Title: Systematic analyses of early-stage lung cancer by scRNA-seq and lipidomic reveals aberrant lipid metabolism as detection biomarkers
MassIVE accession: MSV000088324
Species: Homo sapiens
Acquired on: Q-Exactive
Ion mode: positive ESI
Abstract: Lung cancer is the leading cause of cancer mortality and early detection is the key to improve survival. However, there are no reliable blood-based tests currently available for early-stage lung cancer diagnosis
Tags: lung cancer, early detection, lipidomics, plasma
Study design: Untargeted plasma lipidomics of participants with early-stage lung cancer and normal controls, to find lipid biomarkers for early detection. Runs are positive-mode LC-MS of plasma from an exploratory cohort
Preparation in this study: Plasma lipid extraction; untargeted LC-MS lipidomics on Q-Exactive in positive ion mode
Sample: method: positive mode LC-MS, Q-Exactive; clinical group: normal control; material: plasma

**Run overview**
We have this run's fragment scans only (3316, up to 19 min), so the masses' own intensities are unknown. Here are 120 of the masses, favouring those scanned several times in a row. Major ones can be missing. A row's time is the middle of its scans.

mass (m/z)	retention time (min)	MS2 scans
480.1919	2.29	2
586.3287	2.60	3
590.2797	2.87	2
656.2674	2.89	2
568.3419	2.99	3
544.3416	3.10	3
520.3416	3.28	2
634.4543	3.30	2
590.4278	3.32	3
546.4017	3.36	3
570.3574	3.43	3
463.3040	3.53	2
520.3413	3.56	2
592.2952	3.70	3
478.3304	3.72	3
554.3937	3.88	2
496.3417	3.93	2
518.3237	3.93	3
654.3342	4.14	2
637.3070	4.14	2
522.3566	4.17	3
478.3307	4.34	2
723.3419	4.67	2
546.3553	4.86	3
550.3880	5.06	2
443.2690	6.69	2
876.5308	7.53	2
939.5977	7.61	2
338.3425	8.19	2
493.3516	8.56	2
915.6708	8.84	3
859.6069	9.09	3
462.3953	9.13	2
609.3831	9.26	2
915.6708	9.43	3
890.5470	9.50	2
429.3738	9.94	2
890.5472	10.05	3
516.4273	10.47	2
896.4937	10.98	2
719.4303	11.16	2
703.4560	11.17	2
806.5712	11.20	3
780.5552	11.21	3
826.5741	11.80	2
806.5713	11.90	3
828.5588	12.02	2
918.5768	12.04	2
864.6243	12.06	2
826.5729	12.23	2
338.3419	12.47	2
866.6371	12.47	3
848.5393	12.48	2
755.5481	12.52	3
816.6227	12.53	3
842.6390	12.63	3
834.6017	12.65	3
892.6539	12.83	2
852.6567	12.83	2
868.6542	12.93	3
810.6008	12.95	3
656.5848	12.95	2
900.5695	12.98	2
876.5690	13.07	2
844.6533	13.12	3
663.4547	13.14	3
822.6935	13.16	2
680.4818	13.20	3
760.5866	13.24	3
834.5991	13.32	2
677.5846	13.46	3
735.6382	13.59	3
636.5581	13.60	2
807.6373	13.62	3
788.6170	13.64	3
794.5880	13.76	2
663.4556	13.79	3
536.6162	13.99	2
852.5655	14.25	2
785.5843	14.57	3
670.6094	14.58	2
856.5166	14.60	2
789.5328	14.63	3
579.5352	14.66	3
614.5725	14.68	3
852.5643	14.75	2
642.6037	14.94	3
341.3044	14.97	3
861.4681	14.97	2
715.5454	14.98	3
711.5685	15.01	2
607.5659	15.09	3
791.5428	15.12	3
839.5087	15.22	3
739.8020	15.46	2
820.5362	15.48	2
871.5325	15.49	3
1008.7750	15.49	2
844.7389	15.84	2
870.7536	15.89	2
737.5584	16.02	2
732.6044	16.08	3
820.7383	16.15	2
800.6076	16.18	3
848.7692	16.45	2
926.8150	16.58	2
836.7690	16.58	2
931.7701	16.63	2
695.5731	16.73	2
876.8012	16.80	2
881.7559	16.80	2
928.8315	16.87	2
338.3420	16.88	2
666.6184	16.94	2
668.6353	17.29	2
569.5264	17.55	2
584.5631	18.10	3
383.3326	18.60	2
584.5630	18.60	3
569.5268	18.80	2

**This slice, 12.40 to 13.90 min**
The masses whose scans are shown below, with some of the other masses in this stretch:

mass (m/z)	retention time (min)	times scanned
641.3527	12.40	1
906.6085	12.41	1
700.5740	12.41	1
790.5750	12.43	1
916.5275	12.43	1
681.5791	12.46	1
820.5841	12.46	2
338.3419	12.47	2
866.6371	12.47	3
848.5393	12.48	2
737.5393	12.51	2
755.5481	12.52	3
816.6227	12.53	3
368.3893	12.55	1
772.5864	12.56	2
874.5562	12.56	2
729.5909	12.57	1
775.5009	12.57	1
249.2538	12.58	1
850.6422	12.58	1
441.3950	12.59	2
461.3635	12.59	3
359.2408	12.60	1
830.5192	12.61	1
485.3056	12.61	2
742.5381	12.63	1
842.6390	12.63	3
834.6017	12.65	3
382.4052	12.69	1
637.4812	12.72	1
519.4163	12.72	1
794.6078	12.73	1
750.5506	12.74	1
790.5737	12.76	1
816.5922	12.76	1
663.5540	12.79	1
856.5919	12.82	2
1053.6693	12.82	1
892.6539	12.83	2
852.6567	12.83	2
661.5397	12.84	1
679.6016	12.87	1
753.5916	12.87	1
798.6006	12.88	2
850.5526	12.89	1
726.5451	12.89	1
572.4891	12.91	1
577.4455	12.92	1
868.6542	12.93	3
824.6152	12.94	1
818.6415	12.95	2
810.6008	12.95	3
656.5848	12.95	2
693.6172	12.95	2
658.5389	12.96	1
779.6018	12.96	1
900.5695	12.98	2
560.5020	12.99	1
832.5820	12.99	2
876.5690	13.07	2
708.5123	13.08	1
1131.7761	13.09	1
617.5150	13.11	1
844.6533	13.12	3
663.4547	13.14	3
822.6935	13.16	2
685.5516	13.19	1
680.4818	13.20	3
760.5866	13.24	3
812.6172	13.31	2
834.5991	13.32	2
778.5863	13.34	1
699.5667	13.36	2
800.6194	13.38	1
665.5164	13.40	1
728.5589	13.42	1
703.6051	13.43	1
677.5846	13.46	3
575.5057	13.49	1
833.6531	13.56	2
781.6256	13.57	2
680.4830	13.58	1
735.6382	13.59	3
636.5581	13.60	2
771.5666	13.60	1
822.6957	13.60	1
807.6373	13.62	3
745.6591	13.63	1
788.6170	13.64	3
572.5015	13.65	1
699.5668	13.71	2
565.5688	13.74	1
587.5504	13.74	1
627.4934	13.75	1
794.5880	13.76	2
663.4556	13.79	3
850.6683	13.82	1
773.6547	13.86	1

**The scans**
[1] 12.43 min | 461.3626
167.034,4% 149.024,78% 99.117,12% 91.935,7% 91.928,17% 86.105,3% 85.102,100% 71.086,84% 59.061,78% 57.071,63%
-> Tentatively CC(C)CCCCCCCCOC(=O)c1ccccc1C(=O)OCCCCCCCC(C)C or a related isomer (C29H48O4, [M+H]+). (p = 0.51). Class: Benzene and substituted derivatives.
Candidates for C29H48O4 [M+H]+, with the chance of each:
- 0.10 CC(C)CCCCCCCCOC(=O)c1ccccc1C(=O)OCCCCCCCC(C)C
- 0.08 1-O-decyl 2-O-undecyl benzene-1,2-dicarboxylate, CCCCCCCCCCCOC(=O)c1ccccc1C(=O)OCCCCCCCCCC
- 0.05 CC(C)CCCCCCCCCCOC(=O)c1ccccc1C(=O)OCCCCCC(C)C
- 0.04 1-O-decyl 2-O-(9-methyldecyl) benzene-1,2-dicarboxylate, CCCCCCCCCCOC(=O)c1ccccc1C(=O)OCCCCCCCCC(C)C
- 0.03 2-O-(8-methylnonyl) 1-O-undecyl benzene-1,2-dicarboxylate, CCCCCCCCCCCOC(=O)c1ccccc1C(=O)OCCCCCCCC(C)C
- 0.70 none of these
Assigned peaks:
- 57.071 C4H9+
- 71.086 C5H11+
- 85.102 C6H13+
- 99.117 C7H15+
- 149.024 C8H5O3+

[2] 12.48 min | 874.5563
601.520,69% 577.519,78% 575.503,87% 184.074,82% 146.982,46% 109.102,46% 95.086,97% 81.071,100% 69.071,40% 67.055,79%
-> Ion formula probably C47H82NNaO10P+. (p = 0.90). Class: Glycerophospholipids. Another ion of the same compound would help confirm this.
Assigned peaks:
- 67.055 C5H7+
- 69.071 C5H9+
- 81.071 C6H9+
- 95.086 C7H11+
- 109.102 C8H13+
- 146.982 C2H5NaO4P+

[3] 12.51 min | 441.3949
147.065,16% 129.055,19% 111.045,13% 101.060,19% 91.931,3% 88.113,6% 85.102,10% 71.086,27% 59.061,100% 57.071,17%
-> Ion C27H53O4+, likely [M+H]+ of C27H52O4; structure open. (p = 0.90). Class: Fatty Acyls.
Candidates for C27H52O4 [M+H]+, with the chance of each:
- 0.14 CCCCCCCCCCCCCOC(=O)CCCCC(=O)OCCCCCCCC (in silico)
- 0.86 none of these
Assigned peaks:
- 57.071 C4H9+
- 71.086 C5H11+
- 85.102 C6H13+
- 101.060 C5H9O2+
- 111.045 C6H7O2+
- 129.055 C6H9O3+
- 147.065 C6H11O4+

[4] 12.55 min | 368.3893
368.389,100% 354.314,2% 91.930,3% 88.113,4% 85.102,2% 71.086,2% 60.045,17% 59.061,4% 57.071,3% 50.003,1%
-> Ion C24H50NO+, likely [M+H]+ of C24H49NO; structure open. (p = 0.72).
Candidates for C24H49NO [M+H]+, with the chance of each:
- 0.50 N-docosylacetamide, CCCCCCCCCCCCCCCCCCCCCCNC(C)=O
- 0.50 none of these
Assigned peaks:
- 57.071 C4H9+
- 60.045 C2H6NO+
- 71.086 C5H11+
- 85.102 C6H13+
- 88.113 C5H14N+
- 368.389 C24H50NO+ (precursor)

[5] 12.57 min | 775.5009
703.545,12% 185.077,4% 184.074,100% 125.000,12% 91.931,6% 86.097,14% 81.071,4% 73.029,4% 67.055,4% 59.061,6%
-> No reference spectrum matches. No formula scored well. Small ions: 86.097 C5H12N+, 59.061 C2H7N2+.

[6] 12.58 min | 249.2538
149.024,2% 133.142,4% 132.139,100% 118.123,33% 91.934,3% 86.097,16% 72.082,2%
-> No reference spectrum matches. No formula scored well. Small ions: 132.139 C7H18NO+, 118.123 C6H16NO+.

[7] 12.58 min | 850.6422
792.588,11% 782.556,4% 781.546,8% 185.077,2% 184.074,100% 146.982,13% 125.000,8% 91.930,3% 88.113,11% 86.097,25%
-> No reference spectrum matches. No formula scored well. Small ions: 88.113 C5H14N+, 86.097 C5H12N+.

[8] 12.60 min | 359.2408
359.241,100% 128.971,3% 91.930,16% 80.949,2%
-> The ion is C17H36NaO6+. Another ion of the same compound would help confirm this.

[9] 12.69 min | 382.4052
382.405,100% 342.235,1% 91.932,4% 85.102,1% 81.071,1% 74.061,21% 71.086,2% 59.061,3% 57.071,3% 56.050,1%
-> Ion formula probably C25H52NO+. (p = 0.81).
Candidates for C25H51NO [M+H]+, with the chance of each:
- 0.36 N-docosylpropanamide, CCCCCCCCCCCCCCCCCCCCCCNC(=O)CC
- 0.64 none of these
Assigned peaks:
- 56.050 C3H6N+
- 57.071 C4H9+
- 71.086 C5H11+
- 74.061 C3H8NO+
- 81.071 C6H9+
- 85.102 C6H13+
- 382.405 C25H52NO+ (precursor)

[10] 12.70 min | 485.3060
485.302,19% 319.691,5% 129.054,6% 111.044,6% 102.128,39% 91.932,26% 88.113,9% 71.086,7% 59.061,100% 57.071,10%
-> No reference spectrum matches. Tentative formulas, best first: C25H45N2O5S+ 0.31. Small ions: 102.128 C6H16N+, 88.113 C5H14N+, 71.086 C5H11+, 59.061 C2H7N2+, 57.071 C4H9+.

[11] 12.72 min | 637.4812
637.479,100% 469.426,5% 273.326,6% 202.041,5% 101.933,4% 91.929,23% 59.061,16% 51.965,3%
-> The ion is C39H66NaO5+. Another ion of the same compound would help confirm this.

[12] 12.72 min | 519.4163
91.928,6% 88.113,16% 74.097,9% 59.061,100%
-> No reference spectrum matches. Tentative formulas, best first: C31H55N2O4+ 0.77. If right, neutral C31H54N2O4, [M+H]+. If C31H55N2O4+: peaks explained: 88.113 C5H14N+, 74.097 C4H12N+, 59.061 C2H7N2+.

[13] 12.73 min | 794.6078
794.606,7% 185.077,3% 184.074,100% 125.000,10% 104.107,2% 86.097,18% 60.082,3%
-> ether phosphatidylcholine; PC O-38:5; C46H84NO7P; [M+H]+.
Assigned peaks:
- 86.097 C5H12N+
- 125.000 C2H6O4P+
- 184.074 C5H15NO4P+
- 794.606 C46H85NO7P+ (precursor)

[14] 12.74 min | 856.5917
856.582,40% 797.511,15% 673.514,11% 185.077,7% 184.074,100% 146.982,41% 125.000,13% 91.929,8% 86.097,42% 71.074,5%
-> Probably PC 42:9, C50H82NO8P, as [M+H]+. This scan alone may not settle the call. (p = 0.86).
Assigned peaks:
- 86.097 C5H12N+
- 125.000 C2H6O4P+
- 184.074 C5H15NO4P+
- 797.511 C47H74O8P+ (loss of C3H9N)
- 856.582 C50H83NO8P+ (precursor)

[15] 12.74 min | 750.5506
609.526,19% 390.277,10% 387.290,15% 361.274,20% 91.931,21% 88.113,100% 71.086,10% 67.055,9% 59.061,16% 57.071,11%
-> A weak lead: PE O-38:6, C43H76NO7P, [M+H]+. This scan alone may not settle the call. (p = 0.58).
Assigned peaks:
- 57.071 C4H9+
- 67.055 C5H7+
- 71.086 C5H11+
- 88.113 C5H14N+
- 361.274 C23H37O3+
- 387.290 C25H39O3+
- 390.277 C20H41NO4P+

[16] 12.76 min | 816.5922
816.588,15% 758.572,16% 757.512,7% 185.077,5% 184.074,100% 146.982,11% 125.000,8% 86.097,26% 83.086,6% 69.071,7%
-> Comes out with scan 13, and together they fit one molecule, C46H84NO7P, as [M+H]+ there and [M+Na]+ here. So this ion is probably C46H84NNaO7P+.
Assigned peaks:
- 69.071 C5H9+
- 83.086 C6H11+
- 86.097 C5H12N+
- 146.982 C2H5NaO4P+
- 816.588 C46H84NNaO7P+ (precursor)

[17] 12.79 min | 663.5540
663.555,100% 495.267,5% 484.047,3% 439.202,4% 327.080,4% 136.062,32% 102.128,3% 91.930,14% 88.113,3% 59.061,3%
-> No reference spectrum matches. No formula scored well. Small ions: 102.128 C6H16N+, 88.113 C5H14N+, 59.061 C2H7N2+.

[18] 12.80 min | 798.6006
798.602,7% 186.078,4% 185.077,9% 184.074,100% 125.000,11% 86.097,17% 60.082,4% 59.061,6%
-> Ion formula probably C45H85NO8P+. (p = 0.89). Class: Glycerophospholipids.
Assigned peaks:
- 60.082 C3H10N+
- 86.097 C5H12N+
- 125.000 C2H6O4P+
- 184.074 C5H15NO4P+
- 798.602 C45H85NO8P+ (precursor)

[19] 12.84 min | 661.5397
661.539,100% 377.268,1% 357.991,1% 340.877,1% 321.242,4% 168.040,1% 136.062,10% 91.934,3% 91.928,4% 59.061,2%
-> Ion formula probably C39H74NaO6+.

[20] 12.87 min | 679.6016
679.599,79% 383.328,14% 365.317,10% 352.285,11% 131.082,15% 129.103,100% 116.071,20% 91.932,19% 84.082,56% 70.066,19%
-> Ion formula probably C41H79N2O5+. (p = 0.72). Class: Carboxylic acids and derivatives. This scan alone may not settle the call.
Candidates for C41H78N2O5 [M+H]+, with the chance of each:
- 0.08 CCCCCCCCCC=CCCCCCCCC(=O)OC(CCCCCCCC)CCCCCCCC(=O)NC(CCCN)C(=O)O
- 0.04 CCCCCCCCC=CCCCCCCCC(=O)OC(CCCCCCCCCCCCCCC)CC(=O)NC(CCCN)C(=O)O (in silico)
- 0.88 none of these
Assigned peaks:
- 70.066 C4H8N+
- 84.082 C5H10N+
- 116.071 C5H10NO2+
- 129.103 C6H13N2O+
- 131.082 C5H11N2O2+
- 352.285 C21H38NO3+
- 365.317 C22H41N2O2+
- 383.328 C22H43N2O3+
- 679.599 C41H79N2O5+ (precursor)

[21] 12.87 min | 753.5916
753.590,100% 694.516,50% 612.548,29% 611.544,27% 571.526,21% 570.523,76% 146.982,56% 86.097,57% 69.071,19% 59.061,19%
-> Probably SM 36:1;O2, C41H83N2O6P, as [M+Na]+. (p = 0.90).
Assigned peaks:
- 59.061 C2H7N2+
- 69.071 C5H9+
- 86.097 C5H12N+
- 146.982 C2H5NaO4P+
- 694.516 C38H74NNaO6P+ (loss of C3H9N)
- 753.590 C41H83N2NaO6P+ (precursor)

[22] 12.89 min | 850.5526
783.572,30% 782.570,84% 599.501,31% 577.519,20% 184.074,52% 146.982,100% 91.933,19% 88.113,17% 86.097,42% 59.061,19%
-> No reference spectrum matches. No formula scored well. Small ions: 88.113 C5H14N+, 86.097 C5H12N+, 59.061 C2H7N2+.

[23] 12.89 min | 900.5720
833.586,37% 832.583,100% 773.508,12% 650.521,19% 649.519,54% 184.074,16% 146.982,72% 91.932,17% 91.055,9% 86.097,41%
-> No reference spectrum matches. No formula scored well. Small ions: 91.055 C7H7+, 86.097 C5H12N+.

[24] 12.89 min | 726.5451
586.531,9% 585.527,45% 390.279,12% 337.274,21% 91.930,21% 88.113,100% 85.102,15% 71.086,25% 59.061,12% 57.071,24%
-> Probably PE O-36:4, C41H76NO7P, as [M+H]+. (p = 0.89).
Assigned peaks:
- 57.071 C4H9+
- 71.086 C5H11+
- 85.102 C6H13+
- 88.113 C5H14N+
- 337.274 C21H37O3+
- 585.527 C39H69O3+

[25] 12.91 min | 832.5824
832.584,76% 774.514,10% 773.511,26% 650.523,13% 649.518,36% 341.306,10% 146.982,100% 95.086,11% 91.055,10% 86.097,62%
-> Ion formula probably C46H84NNaO8P+. (p = 0.85). Class: Glycerophospholipids.
Assigned peaks:
- 86.097 C5H12N+
- 91.055 C7H7+
- 95.086 C7H11+
- 146.982 C2H5NaO4P+
- 341.306 C21H41O3+
- 773.511 C43H75NaO8P+ (loss of C3H9N)
- 832.584 C46H84NNaO8P+ (precursor)

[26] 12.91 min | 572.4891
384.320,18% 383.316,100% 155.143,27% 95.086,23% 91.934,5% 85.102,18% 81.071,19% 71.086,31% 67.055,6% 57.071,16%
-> Level 3: TG 30:0 | C33H62O6 | [M+NH4]+. Sum composition; the individual chains are not resolved.
Assigned peaks:
- 57.071 C4H9+
- 67.055 C5H7+
- 71.086 C5H11+
- 81.071 C6H9+
- 85.102 C6H13+
- 95.086 C7H11+
- 155.143 C10H19O+
- 383.316 C23H43O4+

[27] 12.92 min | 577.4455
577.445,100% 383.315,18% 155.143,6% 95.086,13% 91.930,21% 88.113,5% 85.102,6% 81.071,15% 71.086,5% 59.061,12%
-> Appears at about the same time as scan 26, and the two masses fit one molecule, C33H62O6, as [M+NH4]+ there and [M+Na]+ here. So this ion is probably C33H62NaO6+.
Assigned peaks:
- 71.086 C5H11+
- 81.071 C6H9+
- 85.102 C6H13+
- 95.086 C7H11+
- 155.143 C10H19O+
- 383.315 C21H44NaO4+
- 577.445 C33H62NaO6+ (precursor)

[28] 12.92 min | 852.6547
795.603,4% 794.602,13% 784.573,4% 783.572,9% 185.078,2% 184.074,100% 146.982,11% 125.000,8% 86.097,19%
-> Ion formula probably C49H91NO8P+.
Assigned peaks:
- 86.097 C5H12N+
- 125.000 C2H6O4P+
- 184.074 C5H15NO4P+

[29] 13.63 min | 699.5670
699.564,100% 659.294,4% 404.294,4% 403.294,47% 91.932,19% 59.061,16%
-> Tentatively CCCCCCCC=CC(CCCCCCC(=O)NC(CCCN)C(=O)O)OC(=O)CCCCCCCC=CCCCCCCCCC or a related isomer (C41H76N2O5, [M+Na]+). This scan alone may not settle the call. (p = 0.51).
Candidates for C41H76N2O5 [M+Na]+, with the chance of each:
- 0.27 CCCCCCCC=CC(CCCCCCC(=O)NC(CCCN)C(=O)O)OC(=O)CCCCCCCC=CCCCCCCCCC
- 0.73 none of these
Assigned peaks:
- 59.061 C2H7N2+
- 403.294 C22H40N2NaO3+
- 699.564 C41H76N2NaO5+ (precursor)

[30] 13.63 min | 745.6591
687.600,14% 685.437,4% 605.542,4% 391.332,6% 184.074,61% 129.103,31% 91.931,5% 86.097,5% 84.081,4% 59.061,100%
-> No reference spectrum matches. Tentative formulas, best first: C43H90N2O5P+ 0.18. Small ions: 86.097 C5H12N+, 59.061 C2H7N2+.

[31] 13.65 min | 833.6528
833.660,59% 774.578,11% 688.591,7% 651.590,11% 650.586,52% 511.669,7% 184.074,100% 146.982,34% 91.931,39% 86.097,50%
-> Ion formula probably C47H91N2NaO6P+. (p = 0.67).
Assigned peaks:
- 86.097 C5H12N+
- 774.578 C44H82NNaO6P+ (loss of C3H9N)
- 833.660 C47H91N2NaO6P+ (precursor)

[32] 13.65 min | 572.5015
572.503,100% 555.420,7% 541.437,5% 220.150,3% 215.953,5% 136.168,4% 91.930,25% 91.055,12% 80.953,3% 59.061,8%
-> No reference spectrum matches. No formula scored well. Small ions: 91.055 C7H7+, 59.061 C2H7N2+. Possible markers: 91.055 (benzyl or tropylium).

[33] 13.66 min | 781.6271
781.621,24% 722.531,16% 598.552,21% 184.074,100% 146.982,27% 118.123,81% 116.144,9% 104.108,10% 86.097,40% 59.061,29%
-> A weak lead: SM 40:4;O2, C45H85N2O6P, [M+H]+. (p = 0.50).
Assigned peaks:
- 59.061 C2H7N2+
- 86.097 C5H12N+
- 104.108 C5H14NO+
- 116.144 C7H18N+
- 118.123 C6H16NO+
- 184.074 C5H15NO4P+
- 781.621 C45H86N2O6P+ (precursor)

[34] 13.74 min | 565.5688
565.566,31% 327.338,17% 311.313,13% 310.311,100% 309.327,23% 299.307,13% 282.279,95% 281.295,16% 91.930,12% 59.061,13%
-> [M+H]+ of C36H72N2O2; probably N-[2-(hexadecanoylamino)ethyl]octadecanamide, CCCCCCCCCCCCCCCCCC(=O)NCCNC(=O)CCCCCCCCCCCCCCC or a near isomer. (p = 0.73). Class: Fatty Acyls.
Assigned peaks:
- 59.061 C2H7N2+
- 281.295 C18H37N2+
- 282.279 C18H36NO+
- 299.307 C18H39N2O+
- 309.327 C20H41N2+
- 310.311 C20H40NO+
- 327.338 C20H43N2O+
- 565.566 C36H73N2O2+ (precursor)

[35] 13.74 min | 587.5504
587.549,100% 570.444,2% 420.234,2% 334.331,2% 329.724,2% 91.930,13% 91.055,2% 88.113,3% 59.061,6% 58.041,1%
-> Comes out with scan 34, and together they fit one molecule, C36H72N2O2, as [M+H]+ there and [M+Na]+ here. So this ion is probably C36H72N2NaO2+.

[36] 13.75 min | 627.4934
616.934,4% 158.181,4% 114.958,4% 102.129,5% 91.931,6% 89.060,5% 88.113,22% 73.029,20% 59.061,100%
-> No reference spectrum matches. Tentative formulas, best first: C35H67N2O7+ 0.21. Small ions: 102.129 C6H16N+, 88.113 C5H14N+, 73.029 C3H5O2+, 59.061 C2H7N2+.

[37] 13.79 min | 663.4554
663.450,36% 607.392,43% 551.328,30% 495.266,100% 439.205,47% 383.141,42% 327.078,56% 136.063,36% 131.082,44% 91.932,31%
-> The ion is C42H64O4P+. This scan alone may not settle the call. (p = 0.97).
Candidates for C42H63O4P [M+H]+, with the chance of each:
- 0.41 Tris(2,4-di-tert-butylphenyl)phosphate, CC(C)(C)c1ccc(OP(=O)(Oc2ccc(C(C)(C)C)cc2C(C)(C)C)Oc2ccc(C(C)(C)C)cc2C(C)(C)C)c(C(C)(C)C)c1
- 0.14 tris(2,6-ditert-butylphenyl) phosphate, CC(C)(C)c1cccc(C(C)(C)C)c1OP(=O)(Oc1c(C(C)(C)C)cccc1C(C)(C)C)Oc1c(C(C)(C)C)cccc1C(C)(C)C
- 0.05 tris(2,5-ditert-butylphenyl) phosphate, CC(C)(C)c1ccc(C(C)(C)C)c(OP(=O)(Oc2cc(C(C)(C)C)ccc2C(C)(C)C)Oc2cc(C(C)(C)C)ccc2C(C)(C)C)c1
- 0.04 CC(C)(C)c1cc(OP(=O)(Oc2ccc(C(C)(C)C)cc2C(C)(C)C)Oc2ccc(C(C)(C)C)cc2C(C)(C)C)cc(C(C)(C)C)c1
- 0.03 tris(2,3-ditert-butylphenyl) phosphate, CC(C)(C)c1cccc(OP(=O)(Oc2cccc(C(C)(C)C)c2C(C)(C)C)Oc2cccc(C(C)(C)C)c2C(C)(C)C)c1C(C)(C)C
- 0.33 none of these
Assigned peaks:
- 327.078 C18H16O4P+
- 383.141 C22H24O4P+
- 439.205 C26H32O4P+
- 495.266 C30H40O4P+
- 607.392 C38H56O4P+ (loss of C4H8)
- 663.450 C42H64O4P+ (precursor)

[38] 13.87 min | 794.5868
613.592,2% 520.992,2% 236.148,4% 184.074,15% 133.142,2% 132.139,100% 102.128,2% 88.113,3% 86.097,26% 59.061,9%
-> Ion formula probably C44H86KNO6P+. Another ion of the same compound would help confirm this. (p = 0.84).
Assigned peaks:
- 86.097 C5H12N+
- 132.139 C7H18NO+

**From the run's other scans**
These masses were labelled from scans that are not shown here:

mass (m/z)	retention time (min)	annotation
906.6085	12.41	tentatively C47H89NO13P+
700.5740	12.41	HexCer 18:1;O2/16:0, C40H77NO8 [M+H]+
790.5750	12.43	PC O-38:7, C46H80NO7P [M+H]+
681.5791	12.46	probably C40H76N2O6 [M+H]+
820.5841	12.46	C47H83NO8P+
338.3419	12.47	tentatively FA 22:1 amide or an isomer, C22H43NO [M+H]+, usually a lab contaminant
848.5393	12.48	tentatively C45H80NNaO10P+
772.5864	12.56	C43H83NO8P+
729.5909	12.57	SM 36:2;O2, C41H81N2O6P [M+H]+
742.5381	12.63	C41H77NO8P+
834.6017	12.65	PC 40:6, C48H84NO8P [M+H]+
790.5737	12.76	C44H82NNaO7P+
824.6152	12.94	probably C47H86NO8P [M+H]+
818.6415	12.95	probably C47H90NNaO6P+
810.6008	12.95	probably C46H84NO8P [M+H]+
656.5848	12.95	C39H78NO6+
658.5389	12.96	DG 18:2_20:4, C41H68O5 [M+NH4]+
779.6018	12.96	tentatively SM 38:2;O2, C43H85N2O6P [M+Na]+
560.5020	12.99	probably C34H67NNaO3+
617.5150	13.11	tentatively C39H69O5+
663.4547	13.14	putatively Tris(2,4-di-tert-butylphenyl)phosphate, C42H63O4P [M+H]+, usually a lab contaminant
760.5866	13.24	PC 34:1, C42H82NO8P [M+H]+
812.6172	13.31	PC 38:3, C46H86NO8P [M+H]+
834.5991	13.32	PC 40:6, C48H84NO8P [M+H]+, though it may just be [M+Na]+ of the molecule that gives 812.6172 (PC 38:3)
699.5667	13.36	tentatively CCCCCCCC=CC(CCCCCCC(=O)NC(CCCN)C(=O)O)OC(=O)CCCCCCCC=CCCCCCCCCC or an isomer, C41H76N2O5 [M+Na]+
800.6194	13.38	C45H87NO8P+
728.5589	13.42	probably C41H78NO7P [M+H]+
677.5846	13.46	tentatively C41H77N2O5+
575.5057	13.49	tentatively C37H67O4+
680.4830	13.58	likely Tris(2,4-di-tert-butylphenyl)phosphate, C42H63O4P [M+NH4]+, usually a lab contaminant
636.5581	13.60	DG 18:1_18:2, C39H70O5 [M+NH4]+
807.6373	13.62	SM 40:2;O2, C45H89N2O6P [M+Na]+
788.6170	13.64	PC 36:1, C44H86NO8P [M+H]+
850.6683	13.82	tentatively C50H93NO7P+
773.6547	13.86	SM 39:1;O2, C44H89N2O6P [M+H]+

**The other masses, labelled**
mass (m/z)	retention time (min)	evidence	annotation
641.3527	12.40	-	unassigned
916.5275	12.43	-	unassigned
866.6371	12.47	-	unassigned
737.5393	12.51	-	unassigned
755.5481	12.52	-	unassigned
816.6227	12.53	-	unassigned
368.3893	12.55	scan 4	probably C24H49NO [M+H]+
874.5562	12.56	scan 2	tentatively C47H82NNaO10P+
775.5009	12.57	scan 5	unassigned
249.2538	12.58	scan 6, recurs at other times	unassigned (perhaps background, or a peak's tail)
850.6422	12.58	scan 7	unassigned
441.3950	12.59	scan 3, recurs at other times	probably C27H52O4 [M+H]+ (perhaps background, or a peak's tail)
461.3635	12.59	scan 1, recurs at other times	tentatively CC(C)CCCCCCCCOC(=O)c1ccccc1C(=O)OCCCCCCCC(C)C or an isomer, C29H48O4 [M+H]+, usually a lab contaminant (perhaps background, or a peak's tail)
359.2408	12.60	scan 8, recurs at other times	probably C17H36NaO6+ (perhaps background, or a peak's tail)
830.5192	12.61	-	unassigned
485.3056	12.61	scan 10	unassigned
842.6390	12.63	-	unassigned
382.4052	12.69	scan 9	tentatively C25H52NO+
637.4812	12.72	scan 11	probably C39H66NaO5+
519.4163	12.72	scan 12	unassigned
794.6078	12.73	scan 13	PC O-38:5, C46H84NO7P [M+H]+
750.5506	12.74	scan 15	tentatively PE O-38:6, C43H76NO7P [M+H]+
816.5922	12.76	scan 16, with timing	probably [M+Na]+ of the molecule that gives 794.6078 (PC O-38:5)
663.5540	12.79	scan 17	unassigned
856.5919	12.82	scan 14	likely PC 42:9, C50H82NO8P [M+H]+
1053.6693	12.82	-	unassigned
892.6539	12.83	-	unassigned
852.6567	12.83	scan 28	tentatively C49H91NO8P+
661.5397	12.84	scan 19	tentatively C39H74NaO6+
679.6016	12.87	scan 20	tentatively C41H79N2O5+
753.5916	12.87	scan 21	likely SM 36:1;O2, C41H83N2O6P [M+Na]+
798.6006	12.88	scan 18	tentatively C45H85NO8P+
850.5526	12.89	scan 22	unassigned
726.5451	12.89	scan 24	likely PE O-36:4, C41H76NO7P [M+H]+
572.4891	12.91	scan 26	TG 30:0, C33H62O6 [M+NH4]+
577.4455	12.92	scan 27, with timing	probably [M+Na]+ of the molecule that gives 572.4891 (TG 30:0)
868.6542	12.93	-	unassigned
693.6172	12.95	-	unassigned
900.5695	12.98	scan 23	unassigned
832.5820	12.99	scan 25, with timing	probably [M+Na]+ of the molecule that gives 810.6008 (C46H84NO8P)
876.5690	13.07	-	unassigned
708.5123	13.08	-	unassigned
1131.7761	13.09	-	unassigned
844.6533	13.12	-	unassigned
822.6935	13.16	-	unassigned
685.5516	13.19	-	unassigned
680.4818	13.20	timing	probably [M+NH4]+ of the molecule that gives 663.4547 (putatively Tris(2,4-di-tert-butylphenyl)phosphate), usually a lab contaminant
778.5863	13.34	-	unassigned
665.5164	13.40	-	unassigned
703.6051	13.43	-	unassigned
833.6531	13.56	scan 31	tentatively C47H91N2NaO6P+
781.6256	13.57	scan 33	tentatively SM 40:4;O2, C45H85N2O6P [M+H]+
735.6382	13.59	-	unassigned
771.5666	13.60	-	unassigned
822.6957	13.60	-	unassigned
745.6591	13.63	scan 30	unassigned
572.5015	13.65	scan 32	unassigned
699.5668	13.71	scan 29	tentatively CCCCCCCC=CC(CCCCCCC(=O)NC(CCCN)C(=O)O)OC(=O)CCCCCCCC=CCCCCCCCCC or an isomer, C41H76N2O5 [M+Na]+
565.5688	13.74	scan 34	likely N-[2-(hexadecanoylamino)ethyl]octadecanamide or an isomer, C36H72N2O2 [M+H]+, usually a lab contaminant
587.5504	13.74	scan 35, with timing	probably [M+Na]+ of the molecule that gives 565.5688 (likely N-[2-(hexadecanoylamino)ethyl]octadecanamide or an isomer), usually a lab contaminant
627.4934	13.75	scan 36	unassigned
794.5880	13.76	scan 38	tentatively C44H86KNO6P+
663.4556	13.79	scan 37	probably C42H64O4P+

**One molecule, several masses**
- At 12.73 min, 2 masses probably come from one molecule, PC O-38:5 (C46H84NO7P): 794.6078 [M+H]+ and 816.5922 [M+Na]+.
- At 12.91 min, 2 masses probably come from one molecule, TG 30:0 (C33H62O6): 572.4891 [M+NH4]+ and 577.4455 [M+Na]+.
- At 12.95 min, 2 masses probably come from one molecule, C46H84NO8P: 810.6008 [M+H]+ and 832.5820 [M+Na]+.
- At 13.14 min, 2 masses probably come from one molecule, putatively Tris(2,4-di-tert-butylphenyl)phosphate (C42H63O4P), usually a lab contaminant: 663.4547 [M+H]+ and 680.4818 [M+NH4]+.
- At 13.74 min, 2 masses probably come from one molecule, likely N-[2-(hexadecanoylamino)ethyl]octadecanamide or an isomer (C36H72N2O2), usually a lab contaminant: 565.5688 [M+H]+ and 587.5504 [M+Na]+.